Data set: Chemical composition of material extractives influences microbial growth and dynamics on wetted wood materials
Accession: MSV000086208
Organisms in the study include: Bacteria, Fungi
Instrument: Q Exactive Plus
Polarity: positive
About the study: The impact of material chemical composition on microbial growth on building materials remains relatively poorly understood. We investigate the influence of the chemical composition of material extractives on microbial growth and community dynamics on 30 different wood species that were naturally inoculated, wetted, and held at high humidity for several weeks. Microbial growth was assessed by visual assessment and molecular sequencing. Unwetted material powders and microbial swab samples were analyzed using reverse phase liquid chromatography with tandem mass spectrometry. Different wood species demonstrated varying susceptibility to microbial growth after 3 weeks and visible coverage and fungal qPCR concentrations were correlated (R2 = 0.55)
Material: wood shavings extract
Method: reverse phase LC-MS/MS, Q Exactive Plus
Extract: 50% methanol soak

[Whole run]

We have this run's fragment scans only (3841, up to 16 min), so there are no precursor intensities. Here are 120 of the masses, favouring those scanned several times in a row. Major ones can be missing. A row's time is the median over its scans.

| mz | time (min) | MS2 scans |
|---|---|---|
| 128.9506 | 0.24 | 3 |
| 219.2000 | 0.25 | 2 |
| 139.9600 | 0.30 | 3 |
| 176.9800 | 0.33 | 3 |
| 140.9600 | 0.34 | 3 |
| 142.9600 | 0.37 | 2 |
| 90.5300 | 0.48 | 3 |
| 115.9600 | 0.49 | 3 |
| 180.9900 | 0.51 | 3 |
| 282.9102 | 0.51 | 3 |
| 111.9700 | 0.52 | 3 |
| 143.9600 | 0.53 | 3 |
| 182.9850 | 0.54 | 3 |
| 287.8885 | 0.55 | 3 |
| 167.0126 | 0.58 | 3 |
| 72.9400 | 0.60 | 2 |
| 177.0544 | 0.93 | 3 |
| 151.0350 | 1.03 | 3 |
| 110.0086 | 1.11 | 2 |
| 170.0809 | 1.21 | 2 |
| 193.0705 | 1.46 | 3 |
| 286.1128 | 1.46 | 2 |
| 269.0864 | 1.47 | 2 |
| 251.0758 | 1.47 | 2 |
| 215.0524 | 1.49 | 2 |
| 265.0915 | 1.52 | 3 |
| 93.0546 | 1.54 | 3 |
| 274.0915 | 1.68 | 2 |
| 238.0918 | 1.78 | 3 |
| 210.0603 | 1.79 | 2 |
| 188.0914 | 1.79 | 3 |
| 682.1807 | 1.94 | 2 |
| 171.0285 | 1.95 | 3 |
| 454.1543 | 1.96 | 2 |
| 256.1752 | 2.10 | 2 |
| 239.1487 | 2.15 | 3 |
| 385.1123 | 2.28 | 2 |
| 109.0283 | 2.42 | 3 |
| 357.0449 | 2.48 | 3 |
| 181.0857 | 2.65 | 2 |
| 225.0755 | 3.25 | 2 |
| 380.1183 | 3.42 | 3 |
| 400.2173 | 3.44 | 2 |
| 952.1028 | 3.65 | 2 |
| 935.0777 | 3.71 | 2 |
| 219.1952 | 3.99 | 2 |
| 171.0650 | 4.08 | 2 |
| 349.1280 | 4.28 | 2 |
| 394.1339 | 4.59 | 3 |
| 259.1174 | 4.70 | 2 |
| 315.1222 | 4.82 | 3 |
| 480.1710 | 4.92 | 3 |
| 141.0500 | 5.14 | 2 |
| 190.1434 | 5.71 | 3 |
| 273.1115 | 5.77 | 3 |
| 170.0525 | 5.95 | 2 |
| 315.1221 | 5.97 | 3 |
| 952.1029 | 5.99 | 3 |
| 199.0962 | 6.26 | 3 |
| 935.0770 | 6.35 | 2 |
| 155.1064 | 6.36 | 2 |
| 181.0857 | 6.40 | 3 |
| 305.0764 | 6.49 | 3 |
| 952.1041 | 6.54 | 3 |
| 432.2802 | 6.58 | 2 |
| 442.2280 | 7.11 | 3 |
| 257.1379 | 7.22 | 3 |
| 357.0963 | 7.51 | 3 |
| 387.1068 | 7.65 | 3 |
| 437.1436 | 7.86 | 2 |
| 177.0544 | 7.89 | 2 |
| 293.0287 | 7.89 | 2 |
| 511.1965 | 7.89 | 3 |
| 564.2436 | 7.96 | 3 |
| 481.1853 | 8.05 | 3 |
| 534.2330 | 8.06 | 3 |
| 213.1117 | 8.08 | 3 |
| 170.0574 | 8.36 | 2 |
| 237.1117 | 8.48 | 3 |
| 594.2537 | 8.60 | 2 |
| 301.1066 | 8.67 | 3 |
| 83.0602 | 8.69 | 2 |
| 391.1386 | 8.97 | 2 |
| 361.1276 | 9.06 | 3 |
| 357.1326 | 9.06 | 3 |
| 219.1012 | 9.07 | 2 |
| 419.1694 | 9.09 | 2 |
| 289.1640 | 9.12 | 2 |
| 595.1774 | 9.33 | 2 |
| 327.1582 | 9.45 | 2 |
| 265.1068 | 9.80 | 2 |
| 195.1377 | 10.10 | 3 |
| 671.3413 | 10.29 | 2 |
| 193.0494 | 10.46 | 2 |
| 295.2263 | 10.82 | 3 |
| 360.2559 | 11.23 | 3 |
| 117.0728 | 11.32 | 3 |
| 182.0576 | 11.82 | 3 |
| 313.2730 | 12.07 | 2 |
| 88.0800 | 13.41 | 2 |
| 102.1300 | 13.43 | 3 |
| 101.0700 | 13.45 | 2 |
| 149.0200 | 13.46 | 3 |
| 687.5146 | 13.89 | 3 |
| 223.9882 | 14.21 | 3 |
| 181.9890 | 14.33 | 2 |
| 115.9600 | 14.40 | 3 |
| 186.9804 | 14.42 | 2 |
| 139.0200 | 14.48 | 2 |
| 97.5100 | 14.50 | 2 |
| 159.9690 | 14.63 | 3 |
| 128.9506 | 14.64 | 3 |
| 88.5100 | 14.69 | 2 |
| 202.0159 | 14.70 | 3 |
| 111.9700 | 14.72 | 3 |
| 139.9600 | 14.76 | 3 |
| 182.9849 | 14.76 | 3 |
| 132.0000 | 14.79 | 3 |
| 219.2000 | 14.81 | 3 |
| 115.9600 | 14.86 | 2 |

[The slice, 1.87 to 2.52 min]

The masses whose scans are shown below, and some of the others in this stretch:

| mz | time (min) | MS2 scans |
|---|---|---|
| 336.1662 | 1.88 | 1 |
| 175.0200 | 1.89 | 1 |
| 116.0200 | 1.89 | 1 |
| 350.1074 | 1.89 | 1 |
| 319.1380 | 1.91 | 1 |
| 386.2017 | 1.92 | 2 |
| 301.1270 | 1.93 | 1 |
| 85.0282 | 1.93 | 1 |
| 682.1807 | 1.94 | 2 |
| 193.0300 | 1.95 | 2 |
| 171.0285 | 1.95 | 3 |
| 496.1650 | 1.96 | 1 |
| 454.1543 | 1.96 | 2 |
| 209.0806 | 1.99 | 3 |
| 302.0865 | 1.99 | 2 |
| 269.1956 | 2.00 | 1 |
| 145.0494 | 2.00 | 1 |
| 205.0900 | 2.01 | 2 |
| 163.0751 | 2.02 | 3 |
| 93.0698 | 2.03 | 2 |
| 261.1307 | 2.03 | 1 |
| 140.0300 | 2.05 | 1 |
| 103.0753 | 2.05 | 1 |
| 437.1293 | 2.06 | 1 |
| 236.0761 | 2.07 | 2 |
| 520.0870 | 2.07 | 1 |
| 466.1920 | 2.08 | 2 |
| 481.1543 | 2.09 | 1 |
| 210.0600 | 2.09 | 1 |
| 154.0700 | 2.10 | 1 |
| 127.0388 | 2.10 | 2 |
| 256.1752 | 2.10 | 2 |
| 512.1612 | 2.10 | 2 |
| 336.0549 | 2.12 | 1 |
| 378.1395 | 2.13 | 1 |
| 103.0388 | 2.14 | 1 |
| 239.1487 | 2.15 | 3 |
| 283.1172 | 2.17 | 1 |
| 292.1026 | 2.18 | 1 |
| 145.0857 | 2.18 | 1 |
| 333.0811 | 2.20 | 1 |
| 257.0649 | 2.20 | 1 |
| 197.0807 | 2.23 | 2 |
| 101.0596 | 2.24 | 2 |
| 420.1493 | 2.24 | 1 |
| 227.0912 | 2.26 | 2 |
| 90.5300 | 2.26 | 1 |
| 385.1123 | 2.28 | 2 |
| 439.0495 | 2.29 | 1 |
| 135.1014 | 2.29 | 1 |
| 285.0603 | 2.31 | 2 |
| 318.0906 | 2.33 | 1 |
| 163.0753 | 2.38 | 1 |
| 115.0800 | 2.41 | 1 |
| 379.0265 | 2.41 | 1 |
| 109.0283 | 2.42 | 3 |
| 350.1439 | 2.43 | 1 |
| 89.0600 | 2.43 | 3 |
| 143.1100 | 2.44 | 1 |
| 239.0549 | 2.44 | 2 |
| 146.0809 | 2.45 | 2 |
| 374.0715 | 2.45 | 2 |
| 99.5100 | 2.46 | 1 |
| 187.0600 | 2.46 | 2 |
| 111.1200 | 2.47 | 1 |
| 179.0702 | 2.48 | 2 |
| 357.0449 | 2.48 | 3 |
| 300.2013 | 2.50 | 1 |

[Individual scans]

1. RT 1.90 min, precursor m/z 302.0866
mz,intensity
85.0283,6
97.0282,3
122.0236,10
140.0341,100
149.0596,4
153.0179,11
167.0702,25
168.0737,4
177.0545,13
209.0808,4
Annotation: C12H16NO8+; most likely C12H15NO8 as [M+H]+. No structure assigned. Confidence 0.93.
Annotated peaks:
177.0545: C10H9O3+
167.0702: C9H11O3+
153.0179: C7H5O4+
149.0596: C9H9O2+
140.0341: C6H6NO3+
122.0236: C6H4NO2+
85.0283: C4H5O2+
Chance of each structure for C12H15NO8 [M+H]+:
O=C(O)c1cn(C2OC(CO)C(O)C(O)C2O)ccc1=O (in silico) (0.10)
O=C(O)c1cnccc1OC1OC(CO)C(O)C(O)C1O (0.07)
other (0.83)

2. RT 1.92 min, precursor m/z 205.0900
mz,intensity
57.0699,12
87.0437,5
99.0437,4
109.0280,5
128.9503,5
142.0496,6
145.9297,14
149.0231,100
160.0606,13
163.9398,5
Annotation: By mass alone: 87.0437 C4H7O2+, 57.0699 C4H9+. Formula: undetermined. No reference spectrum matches.

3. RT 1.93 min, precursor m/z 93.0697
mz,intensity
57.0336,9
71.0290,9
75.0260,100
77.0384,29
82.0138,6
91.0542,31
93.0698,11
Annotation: Ion formula C7H9+; adduct and structure open. Much of the strong signal is not assigned to this ion.

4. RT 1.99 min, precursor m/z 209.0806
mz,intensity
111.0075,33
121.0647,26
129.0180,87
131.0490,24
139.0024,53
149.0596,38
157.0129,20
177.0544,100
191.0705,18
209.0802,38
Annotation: Ion formula C11H13O4+; adduct and structure open. Confidence 1.00.
Annotated peaks:
209.0802: C11H13O4+ (precursor)
191.0705: C11H11O3+
177.0544: C10H9O3+
149.0596: C9H9O2+
131.0490: C9H7O+
129.0180: C5H5O4+
121.0647: C8H9O+
111.0075: C5H3O3+

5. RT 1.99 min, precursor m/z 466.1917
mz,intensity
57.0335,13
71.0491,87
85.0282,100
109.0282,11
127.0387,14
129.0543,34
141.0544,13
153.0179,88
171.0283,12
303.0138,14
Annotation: C19H32NO12+; most likely C19H28O12 as [M+NH4]+. No structure assigned. Confidence 0.95. Likely class: Organooxygen compounds.
Annotated peaks:
171.0283: C7H7O5+
153.0179: C7H5O4+
141.0544: C7H9O3+
129.0543: C6H9O3+
127.0387: C6H7O3+
109.0282: C6H5O2+
85.0282: C4H5O2+
71.0491: C4H7O+
57.0335: C3H5O+

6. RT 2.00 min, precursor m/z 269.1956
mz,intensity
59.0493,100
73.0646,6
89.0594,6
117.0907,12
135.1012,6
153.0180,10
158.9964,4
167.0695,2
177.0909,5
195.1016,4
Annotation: Ion formula C12H29O6+; adduct and structure open. Confidence 0.98.
Annotated peaks:
135.1012: C6H15O3+
117.0907: C6H13O2+
89.0594: C4H9O2+
73.0646: C4H9O+
59.0493: C3H7O+

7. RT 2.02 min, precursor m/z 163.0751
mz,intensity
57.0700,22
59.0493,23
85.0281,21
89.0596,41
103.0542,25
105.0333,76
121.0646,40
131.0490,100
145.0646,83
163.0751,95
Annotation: Ion formula C10H11O2+; adduct and structure open. Possibly formed in the source. Confidence 1.00.
Annotated peaks:
163.0751: C10H11O2+ (precursor)
145.0646: C10H9O+
131.0490: C9H7O+
121.0646: C8H9O+
105.0333: C7H5O+
103.0542: C8H7+
85.0281: C4H5O2+
59.0493: C3H7O+

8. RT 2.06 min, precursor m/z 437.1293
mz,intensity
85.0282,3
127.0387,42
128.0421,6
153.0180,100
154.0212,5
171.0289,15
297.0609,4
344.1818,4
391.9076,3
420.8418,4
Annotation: Candidate ion formulas, none certain: C18H21N4O9+ 0.26. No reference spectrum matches.

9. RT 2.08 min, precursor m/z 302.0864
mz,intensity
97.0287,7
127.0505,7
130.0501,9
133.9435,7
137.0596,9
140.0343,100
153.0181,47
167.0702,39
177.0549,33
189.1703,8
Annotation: The ion is best explained as C12H16NO8+.
Annotated peaks:
177.0549: C10H9O3+
167.0702: C9H11O3+
153.0181: C7H5O4+
140.0343: C6H6NO3+
137.0596: C8H9O2+
130.0501: C5H8NO3+
97.0287: C5H5O2+

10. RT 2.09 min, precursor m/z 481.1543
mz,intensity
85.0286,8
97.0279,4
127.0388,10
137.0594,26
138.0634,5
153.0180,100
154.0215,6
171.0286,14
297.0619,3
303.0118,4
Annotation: C19H29O14+; most likely C19H28O14 as [M+H]+. No structure assigned. Confidence 0.97.
Annotated peaks:
171.0286: C7H7O5+
153.0180: C7H5O4+
137.0594: C8H9O2+
127.0388: C6H7O3+
97.0279: C5H5O2+
85.0286: C4H5O2+

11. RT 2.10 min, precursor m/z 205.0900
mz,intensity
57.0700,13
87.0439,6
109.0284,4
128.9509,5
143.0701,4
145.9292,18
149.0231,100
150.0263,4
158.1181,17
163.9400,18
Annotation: By mass alone: 87.0439 C4H7O2+, 57.0700 C4H9+. Formula: undetermined. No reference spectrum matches.

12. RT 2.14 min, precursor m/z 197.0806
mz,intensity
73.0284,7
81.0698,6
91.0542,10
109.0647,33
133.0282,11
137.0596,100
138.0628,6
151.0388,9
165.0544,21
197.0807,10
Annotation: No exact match. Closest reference: 1-(2,4-dihydroxy-5-methylphenyl)-2-(4-methylphenoxy)ethanone, Cc1ccc(OCC(=O)c2cc(C)c(O)cc2O)cc1 ([M+H]+ 273.1121), shifted by -76.0313 (-C6H4). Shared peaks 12, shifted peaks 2. Likely C10H12O4, observed as [M+H]+. The formula is firmer than the structure.
Annotated peaks:
197.0807: C10H13O4+ (precursor)
165.0544: C9H9O3+
151.0388: C8H7O3+
137.0596: C8H9O2+
109.0647: C7H9O+
91.0542: C7H7+
81.0698: C6H9+
73.0284: C3H5O2+

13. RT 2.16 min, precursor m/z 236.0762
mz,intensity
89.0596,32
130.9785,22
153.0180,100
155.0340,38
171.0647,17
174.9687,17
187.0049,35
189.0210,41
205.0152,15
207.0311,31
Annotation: C8H14NO7+; most likely C8H10O7 as [M+NH4]+. No structure assigned.

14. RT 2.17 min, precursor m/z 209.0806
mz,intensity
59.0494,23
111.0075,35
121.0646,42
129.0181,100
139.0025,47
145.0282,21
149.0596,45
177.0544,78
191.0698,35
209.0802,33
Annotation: Ion formula C11H13O4+; adduct and structure open. Confidence 1.00.
Annotated peaks:
209.0802: C11H13O4+ (precursor)
191.0698: C11H11O3+
177.0544: C10H9O3+
149.0596: C9H9O2+
145.0282: C9H5O2+
129.0181: C5H5O4+
121.0646: C8H9O+
111.0075: C5H3O3+
59.0494: C3H7O+

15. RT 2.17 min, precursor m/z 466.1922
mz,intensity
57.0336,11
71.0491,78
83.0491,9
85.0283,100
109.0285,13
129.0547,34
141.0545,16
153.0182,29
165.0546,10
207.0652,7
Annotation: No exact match. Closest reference: Hexopyranoside, 3,4-dimethoxyphenyl 6-O-(6-deoxy-alpha-L-mannopyranosyl)-, COc1ccc(OC2OC(COC3OC(C)C(O)C(O)C3O)C(O)C(O)C2O)cc1OC ([M+NH4]+ 480.2076), shifted by -14.0157 (-CH2). (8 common, 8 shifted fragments) Ion C19H32NO12+, neutral C19H28O12. Treat the relationship as a lead only.
Annotated peaks:
207.0652: C11H11O4+
165.0546: C9H9O3+
141.0545: C7H9O3+
129.0547: C6H9O3+
109.0285: C6H5O2+
85.0283: C4H5O2+
83.0491: C5H7O+
71.0491: C4H7O+
57.0336: C3H5O+

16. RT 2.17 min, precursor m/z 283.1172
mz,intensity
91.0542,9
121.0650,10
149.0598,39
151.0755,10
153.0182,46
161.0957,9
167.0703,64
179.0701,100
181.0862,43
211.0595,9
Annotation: Ion formula C14H19O6+; adduct and structure open. Confidence 0.96.
Annotated peaks:
211.0595: C10H11O5+
181.0862: C10H13O3+
179.0701: C10H11O3+
167.0703: C9H11O3+
161.0957: C11H13O+
153.0182: C7H5O4+
151.0755: C9H11O2+
149.0598: C9H9O2+
121.0650: C8H9O+
91.0542: C7H7+

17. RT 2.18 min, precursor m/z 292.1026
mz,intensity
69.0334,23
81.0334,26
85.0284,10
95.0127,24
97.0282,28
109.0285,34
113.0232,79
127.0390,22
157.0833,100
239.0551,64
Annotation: C11H18NO8+; most likely C11H14O8 as [M+NH4]+. No structure assigned. Confidence 0.97.
Annotated peaks:
239.0551: C11H11O6+
127.0390: C6H7O3+
113.0232: C5H5O3+
109.0285: C6H5O2+
97.0282: C5H5O2+
95.0127: C5H3O2+
85.0284: C4H5O2+
81.0334: C5H5O+
69.0334: C4H5O+
Chance of each structure for C11H14O8 [M+NH4]+:
O=C(OCC1OC(O)C(O)C(O)C1O)c1ccco1 (in silico) (0.13)
other (0.87)

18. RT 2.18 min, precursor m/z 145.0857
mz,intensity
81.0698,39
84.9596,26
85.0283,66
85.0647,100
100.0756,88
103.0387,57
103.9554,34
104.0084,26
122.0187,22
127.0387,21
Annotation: C7H13O3+; most likely C7H12O3 as [M+H]+. No structure assigned. Confidence 0.95.
Annotated peaks:
103.0387: C4H7O3+
85.0647: C5H9O+
85.0283: C4H5O2+
81.0698: C6H9+

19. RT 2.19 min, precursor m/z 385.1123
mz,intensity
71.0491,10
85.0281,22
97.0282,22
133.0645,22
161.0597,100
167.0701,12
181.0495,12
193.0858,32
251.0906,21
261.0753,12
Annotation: Ion formula probably C17H21O10+. Confidence 0.56.
Annotated peaks:
261.0753: C14H13O5+
251.0906: C13H15O5+
193.0858: C11H13O3+
181.0495: C9H9O4+
167.0701: C9H11O3+
161.0597: C10H9O2+
133.0645: C9H9O+
97.0282: C5H5O2+
85.0281: C4H5O2+
71.0491: C4H7O+

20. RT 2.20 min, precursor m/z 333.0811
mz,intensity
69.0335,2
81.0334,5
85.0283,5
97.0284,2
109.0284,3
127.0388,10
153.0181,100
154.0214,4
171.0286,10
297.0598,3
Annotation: C13H17O10+; most likely C13H16O10 as [M+H]+. No structure assigned. Confidence 0.98.
Annotated peaks:
171.0286: C7H7O5+
153.0181: C7H5O4+
127.0388: C6H7O3+
85.0283: C4H5O2+
81.0334: C5H5O+

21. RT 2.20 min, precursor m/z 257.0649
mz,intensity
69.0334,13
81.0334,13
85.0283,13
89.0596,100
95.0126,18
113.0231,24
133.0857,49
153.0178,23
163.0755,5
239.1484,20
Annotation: Ion formula probably C11H13O7+. Confidence 0.51.
Annotated peaks:
153.0178: C7H5O4+
113.0231: C5H5O3+
95.0126: C5H3O2+
89.0596: C4H9O2+
85.0283: C4H5O2+
81.0334: C5H5O+
69.0334: C4H5O+

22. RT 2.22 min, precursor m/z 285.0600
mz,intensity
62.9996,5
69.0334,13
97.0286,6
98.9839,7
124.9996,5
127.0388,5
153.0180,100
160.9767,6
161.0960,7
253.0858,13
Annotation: Ion formula C12H13O8+; adduct and structure open. Confidence 1.00.
Annotated peaks:
153.0180: C7H5O4+
127.0388: C6H7O3+
97.0286: C5H5O2+
69.0334: C4H5O+
Chance of each structure for C12H14O9 [M+H-H2O]+:
O=C(OCC1OC(O)C(O)C1O)c1cc(O)c(O)c(O)c1 (in silico) (0.14)
O=C(OC1C(O)OCC(O)C1O)c1cc(O)c(O)c(O)c1 (0.07)
O=C(OC1COC(O)C(O)C1O)c1cc(O)c(O)c(O)c1 (in silico) (0.06)
other (0.73)

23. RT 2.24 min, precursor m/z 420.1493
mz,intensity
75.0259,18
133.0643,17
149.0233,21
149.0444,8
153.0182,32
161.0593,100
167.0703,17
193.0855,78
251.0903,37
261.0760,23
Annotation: Candidate ion formulas, none certain: C17H26NO11+ 0.84. If right, neutral C17H22O11, [M+NH4]+. Assuming C17H26NO11+: assigned product ions: 261.0760 C14H13O5+, 251.0903 C13H15O5+, 193.0855 C11H13O3+, 167.0703 C9H11O3+, 161.0593 C10H9O2+, 153.0182 C7H5O4+, 149.0444 C5H9O5+, 149.0233 C8H5O3+, 133.0643 C9H9O+. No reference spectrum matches.

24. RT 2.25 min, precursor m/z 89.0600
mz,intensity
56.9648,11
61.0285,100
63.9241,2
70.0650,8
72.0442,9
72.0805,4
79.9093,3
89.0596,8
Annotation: Ion formula C4H9O2+; adduct and structure open. Possibly formed in the source. Confidence 0.98.
Annotated peaks:
89.0596: C4H9O2+ (precursor)
61.0285: C2H5O2+

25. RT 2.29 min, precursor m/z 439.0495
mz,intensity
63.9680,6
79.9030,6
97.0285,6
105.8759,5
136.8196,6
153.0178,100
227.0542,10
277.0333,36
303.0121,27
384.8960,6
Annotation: Candidate ion formulas, none certain: C18H15O13+ 0.66; C12H16N4O12P+ 0.29. Assuming C18H15O13+: assigned product ions: 277.0333 C13H9O7+, 227.0542 C10H11O6+, 153.0178 C7H5O4+, 97.0285 C5H5O2+. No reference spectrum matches.

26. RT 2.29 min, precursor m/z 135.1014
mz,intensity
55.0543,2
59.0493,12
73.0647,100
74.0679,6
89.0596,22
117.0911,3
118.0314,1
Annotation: Ion formula C6H15O3+; adduct and structure open. Confidence 1.00. Likely class: Organooxygen compounds.
Annotated peaks:
89.0596: C4H9O2+
73.0647: C4H9O+
59.0493: C3H7O+

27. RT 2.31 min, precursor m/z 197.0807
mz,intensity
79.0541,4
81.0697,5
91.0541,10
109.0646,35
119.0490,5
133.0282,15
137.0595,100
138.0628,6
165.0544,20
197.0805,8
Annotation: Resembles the [M+H]+ spectrum of 2,6-Dimethoxy-4-methylphenol (COc1cc(C)cc(OC)c1O, m/z 169.0859); the precursor differs by +CO. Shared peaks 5, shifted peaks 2. Ion C10H13O4+, neutral C10H12O4. The scaffold is a hypothesis.
Annotated peaks:
197.0805: C10H13O4+ (precursor)
165.0544: C9H9O3+
137.0595: C8H9O2+
119.0490: C8H7O+
109.0646: C7H9O+
91.0541: C7H7+
81.0697: C6H9+
79.0541: C6H7+

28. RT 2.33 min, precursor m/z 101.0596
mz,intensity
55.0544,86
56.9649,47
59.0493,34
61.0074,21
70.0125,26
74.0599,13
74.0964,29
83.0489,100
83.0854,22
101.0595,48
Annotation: Ion formula C5H9O2+; adduct and structure open. Possibly formed in the source. Confidence 1.00.
Annotated peaks:
101.0595: C5H9O2+ (precursor)
83.0489: C5H7O+
59.0493: C3H7O+
55.0544: C4H7+

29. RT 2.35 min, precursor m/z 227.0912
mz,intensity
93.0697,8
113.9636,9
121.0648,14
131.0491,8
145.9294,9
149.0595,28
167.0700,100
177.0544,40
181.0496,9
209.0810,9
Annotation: C11H15O5+; most likely C11H14O5 as [M+H]+. No structure assigned. Confidence 0.95.
Annotated peaks:
209.0810: C11H13O4+
181.0496: C9H9O4+
177.0544: C10H9O3+
167.0700: C9H11O3+
149.0595: C9H9O2+
131.0491: C9H7O+
121.0648: C8H9O+
93.0697: C7H9+

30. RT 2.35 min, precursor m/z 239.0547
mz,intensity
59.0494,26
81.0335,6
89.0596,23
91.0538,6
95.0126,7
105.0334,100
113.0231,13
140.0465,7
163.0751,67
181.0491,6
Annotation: Ion formula probably C11H11O6+. Confidence 0.65.
Annotated peaks:
181.0491: C9H9O4+
113.0231: C5H5O3+
105.0334: C7H5O+
95.0126: C5H3O2+
91.0538: C7H7+
81.0335: C5H5O+
59.0494: C3H7O+
Chance of each structure for C11H10O6 [M+H]+:
2-(benzoyloxy)butanedioic acid, O=C(O)CC(OC(=O)c1ccccc1)C(=O)O (0.19)
other (0.81)

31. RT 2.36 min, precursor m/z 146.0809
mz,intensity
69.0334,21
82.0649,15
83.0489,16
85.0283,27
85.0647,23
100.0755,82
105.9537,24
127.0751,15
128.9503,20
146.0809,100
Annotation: C6H12NO3+; most likely C6H11NO3 as [M+H]+. No structure assigned. Confidence 0.73.
Annotated peaks:
146.0809: C6H12NO3+ (precursor)
100.0755: C5H10NO+
85.0647: C5H9O+
85.0283: C4H5O2+
83.0489: C5H7O+
82.0649: C5H8N+
69.0334: C4H5O+

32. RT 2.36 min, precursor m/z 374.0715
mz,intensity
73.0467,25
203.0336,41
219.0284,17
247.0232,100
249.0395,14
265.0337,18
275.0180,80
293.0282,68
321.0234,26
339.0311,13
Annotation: Likely Chebulic acid, O=C(O)CC(C(=O)O)C1c2c(cc(O)c(O)c2O)C(=O)OC1C(=O)O or a close isomer (C14H12O11, [M+NH4]+). Confidence 0.76.
Annotated peaks:
321.0234: C14H9O9+
293.0282: C13H9O8+
275.0180: C13H7O7+
265.0337: C12H9O7+
249.0395: C12H9O6+
247.0232: C12H7O6+
219.0284: C11H7O5+
203.0336: C11H7O4+
Chance of each structure for C14H12O11 [M+NH4]+:
Chebulic acid, O=C(O)CC(C(=O)O)C1c2c(cc(O)c(O)c2O)C(=O)OC1C(=O)O (0.38)
O=COC1OC(=O)c2cc(O)c(O)c(O)c2C1C(CC(=O)O)C(=O)O (0.07)
O=COC(CC(=O)O)C1c2c(cc(O)c(O)c2O)C(=O)OC1C(=O)O (0.07)
other (0.48)

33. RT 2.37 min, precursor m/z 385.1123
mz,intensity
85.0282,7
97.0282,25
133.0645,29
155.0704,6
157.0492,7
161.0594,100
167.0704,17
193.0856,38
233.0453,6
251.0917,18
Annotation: C17H21O10+; most likely C17H20O10 as [M+H]+. No structure assigned. Confidence 0.90.
Annotated peaks:
251.0917: C13H15O5+
233.0453: C12H9O5+
193.0856: C11H13O3+
167.0704: C9H11O3+
161.0594: C10H9O2+
157.0492: C7H9O4+
155.0704: C8H11O3+
133.0645: C9H9O+
97.0282: C5H5O2+
85.0282: C4H5O2+

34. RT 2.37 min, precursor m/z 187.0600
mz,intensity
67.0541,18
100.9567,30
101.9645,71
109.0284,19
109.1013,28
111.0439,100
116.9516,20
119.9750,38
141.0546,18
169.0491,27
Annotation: C8H11O5+; most likely C8H10O5 as [M+H]+. No structure assigned. Much of the strong signal is not assigned to this ion.

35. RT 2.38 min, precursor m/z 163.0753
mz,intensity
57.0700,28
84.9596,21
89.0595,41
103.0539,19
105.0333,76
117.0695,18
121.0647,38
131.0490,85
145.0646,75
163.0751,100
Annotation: Ion formula C10H11O2+; adduct and structure open. Possibly formed in the source. Confidence 1.00.
Annotated peaks:
163.0751: C10H11O2+ (precursor)
145.0646: C10H9O+
131.0490: C9H7O+
121.0647: C8H9O+
117.0695: C9H9+
105.0333: C7H5O+
103.0539: C8H7+

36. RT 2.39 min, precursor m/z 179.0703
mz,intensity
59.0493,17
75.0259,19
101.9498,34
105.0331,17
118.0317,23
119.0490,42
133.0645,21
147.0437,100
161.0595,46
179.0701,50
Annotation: Ion formula C10H11O3+; adduct and structure open. Confidence 1.00.
Annotated peaks:
179.0701: C10H11O3+ (precursor)
161.0595: C10H9O2+
147.0437: C9H7O2+
133.0645: C9H9O+
119.0490: C8H7O+
105.0331: C7H5O+
59.0493: C3H7O+

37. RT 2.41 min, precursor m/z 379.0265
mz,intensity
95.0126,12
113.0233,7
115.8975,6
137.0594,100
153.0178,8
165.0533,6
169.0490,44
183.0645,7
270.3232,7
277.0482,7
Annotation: Appears at about the same time as scan 32, and together they fit one molecule, C14H12O11, as [M+NH4]+ there and [M+Na]+ here. Tentatively Chebulic acid, O=C(O)CC(C(=O)O)C1c2c(cc(O)c(O)c2O)C(=O)OC1C(=O)O or a related isomer (C14H12O11, [M+Na]+). Another ion of the same compound would help confirm this. Confidence 0.67.
Annotated peaks:
169.0490: C8H9O4+
153.0178: C7H5O4+
137.0594: C8H9O2+
113.0233: C5H5O3+
95.0126: C5H3O2+

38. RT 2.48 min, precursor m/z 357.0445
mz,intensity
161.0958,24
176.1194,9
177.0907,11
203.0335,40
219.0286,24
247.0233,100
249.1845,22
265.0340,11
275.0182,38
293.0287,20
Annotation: Appears at about the same time as scan 32, and the two masses fit one molecule, C14H12O11, as [M+NH4]+ there and [M+H]+ here. Likely Chebulic acid, O=C(O)CC(C(=O)O)C1c2c(cc(O)c(O)c2O)C(=O)OC1C(=O)O or a close isomer (C14H12O11, [M+H]+). Confidence 0.72.
Annotated peaks:
293.0287: C13H9O8+
275.0182: C13H7O7+
265.0340: C12H9O7+
247.0233: C12H7O6+
219.0286: C11H7O5+
203.0335: C11H7O4+
Chance of each structure for C14H12O11 [M+H]+:
Chebulic acid, O=C(O)CC(C(=O)O)C1c2c(cc(O)c(O)c2O)C(=O)OC1C(=O)O (0.18)
O=COC1OC(=O)c2cc(O)c(O)c(O)c2C1C(CC(=O)O)C(=O)O (0.08)
O=COC(CC(=O)O)C1c2c(cc(O)c(O)c2O)C(=O)OC1C(=O)O (0.08)
other (0.66)

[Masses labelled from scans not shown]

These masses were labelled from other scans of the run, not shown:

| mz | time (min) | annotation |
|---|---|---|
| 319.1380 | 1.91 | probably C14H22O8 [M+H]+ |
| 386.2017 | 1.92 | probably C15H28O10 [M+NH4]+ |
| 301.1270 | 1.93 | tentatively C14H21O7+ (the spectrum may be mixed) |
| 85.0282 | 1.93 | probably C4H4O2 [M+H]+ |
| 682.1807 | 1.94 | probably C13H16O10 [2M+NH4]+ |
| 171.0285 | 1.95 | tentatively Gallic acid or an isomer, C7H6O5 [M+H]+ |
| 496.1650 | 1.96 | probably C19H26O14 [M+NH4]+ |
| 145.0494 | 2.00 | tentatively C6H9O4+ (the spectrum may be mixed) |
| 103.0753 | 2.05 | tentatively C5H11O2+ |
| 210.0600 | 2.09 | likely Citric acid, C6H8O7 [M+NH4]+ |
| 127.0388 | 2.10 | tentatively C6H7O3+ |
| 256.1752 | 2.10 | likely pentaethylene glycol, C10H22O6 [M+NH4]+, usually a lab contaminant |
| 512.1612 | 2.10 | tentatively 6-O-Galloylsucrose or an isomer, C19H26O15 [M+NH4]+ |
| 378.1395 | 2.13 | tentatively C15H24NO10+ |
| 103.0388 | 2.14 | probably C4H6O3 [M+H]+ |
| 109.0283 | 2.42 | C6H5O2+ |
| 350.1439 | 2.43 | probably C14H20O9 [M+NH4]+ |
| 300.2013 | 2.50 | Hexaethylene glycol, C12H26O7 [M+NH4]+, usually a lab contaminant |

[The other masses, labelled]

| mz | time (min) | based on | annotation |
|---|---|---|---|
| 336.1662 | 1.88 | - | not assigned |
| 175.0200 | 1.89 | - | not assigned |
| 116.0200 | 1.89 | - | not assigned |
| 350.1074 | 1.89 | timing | probably [M+NH4]+ of the molecule that gives 682.1807 (C13H16O10) |
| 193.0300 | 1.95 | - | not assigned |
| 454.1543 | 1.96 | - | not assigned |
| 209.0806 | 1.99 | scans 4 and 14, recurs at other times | C11H13O4+ (perhaps background, or a peak's tail) |
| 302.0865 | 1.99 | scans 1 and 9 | probably C12H15NO8 [M+H]+ |
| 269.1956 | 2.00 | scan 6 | C12H29O6+ |
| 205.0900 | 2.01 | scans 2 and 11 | not assigned |
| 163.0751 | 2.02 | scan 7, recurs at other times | C10H11O2+ (perhaps background, or a peak's tail) |
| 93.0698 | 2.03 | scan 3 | probably C7H9+ (the spectrum may be mixed) |
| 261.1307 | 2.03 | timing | probably [M+Na]+ of the molecule that gives 256.1752 (likely pentaethylene glycol), usually a lab contaminant |
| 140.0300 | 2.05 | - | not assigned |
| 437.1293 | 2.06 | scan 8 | not assigned |
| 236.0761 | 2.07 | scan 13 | probably C8H10O7 [M+NH4]+ |
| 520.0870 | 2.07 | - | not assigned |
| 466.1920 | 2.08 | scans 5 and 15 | probably C19H28O12 [M+NH4]+ |
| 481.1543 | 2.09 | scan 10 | probably C19H28O14 [M+H]+ |
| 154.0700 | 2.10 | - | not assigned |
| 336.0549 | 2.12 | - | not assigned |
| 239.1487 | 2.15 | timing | probably [M+H]+ of the molecule that gives 256.1752 (likely pentaethylene glycol), usually a lab contaminant |
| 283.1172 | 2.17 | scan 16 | C14H19O6+ |
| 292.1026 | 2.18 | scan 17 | probably C11H14O8 [M+NH4]+ |
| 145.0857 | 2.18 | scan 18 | probably C7H12O3 [M+H]+ |
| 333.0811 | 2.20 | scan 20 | probably C13H16O10 [M+H]+ |
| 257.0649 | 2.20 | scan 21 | tentatively C11H13O7+ |
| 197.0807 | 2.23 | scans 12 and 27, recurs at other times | probably C10H12O4 [M+H]+ (perhaps background, or a peak's tail) |
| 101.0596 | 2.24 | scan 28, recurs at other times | C5H9O2+ (perhaps background, or a peak's tail) |
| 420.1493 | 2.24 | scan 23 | not assigned |
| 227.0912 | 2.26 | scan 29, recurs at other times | probably C11H14O5 [M+H]+ (perhaps background, or a peak's tail) |
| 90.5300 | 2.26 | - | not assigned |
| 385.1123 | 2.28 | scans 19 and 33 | probably C17H20O10 [M+H]+ |
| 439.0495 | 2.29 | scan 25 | not assigned |
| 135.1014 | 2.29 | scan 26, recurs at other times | C6H15O3+ (perhaps background, or a peak's tail) |
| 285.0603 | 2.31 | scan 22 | C12H13O8+ |
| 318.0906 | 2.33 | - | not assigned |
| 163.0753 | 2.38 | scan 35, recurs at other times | C10H11O2+ (perhaps background, or a peak's tail) |
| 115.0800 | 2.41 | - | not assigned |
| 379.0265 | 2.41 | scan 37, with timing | probably [M+Na]+ of the molecule that gives 357.0449 (likely Chebulic acid or an isomer) |
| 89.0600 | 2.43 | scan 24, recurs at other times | C4H9O2+ (perhaps background, or a peak's tail) |
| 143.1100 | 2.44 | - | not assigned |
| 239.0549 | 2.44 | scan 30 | tentatively C11H11O6+ |
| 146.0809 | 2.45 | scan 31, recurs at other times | probably C6H11NO3 [M+H]+ (perhaps background, or a peak's tail) |
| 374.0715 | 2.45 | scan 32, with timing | probably [M+NH4]+ of the molecule that gives 357.0449 (likely Chebulic acid or an isomer) |
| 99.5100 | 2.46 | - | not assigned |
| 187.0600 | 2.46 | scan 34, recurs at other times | probably C8H10O5 [M+H]+ (the spectrum may be mixed) (perhaps background, or a peak's tail) |
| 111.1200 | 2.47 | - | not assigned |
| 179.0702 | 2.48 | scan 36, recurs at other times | C10H11O3+ (perhaps background, or a peak's tail) |
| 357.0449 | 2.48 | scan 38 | likely Chebulic acid or an isomer, C14H12O11 [M+H]+ |

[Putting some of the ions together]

- At 1.94 min, 2 masses probably come from one molecule, C13H16O10: 682.1807 [2M+NH4]+ and 350.1074 [M+NH4]+.
- At 2.10 min, 3 masses probably come from one molecule, likely pentaethylene glycol (C10H22O6), usually a lab contaminant: 256.1752 [M+NH4]+, 239.1487 [M+H]+ and 261.1307 [M+Na]+.
- At 2.48 min, 3 masses probably come from one molecule, likely Chebulic acid or an isomer (C14H12O11): 357.0449 [M+H]+, 379.0265 [M+Na]+ and 374.0715 [M+NH4]+.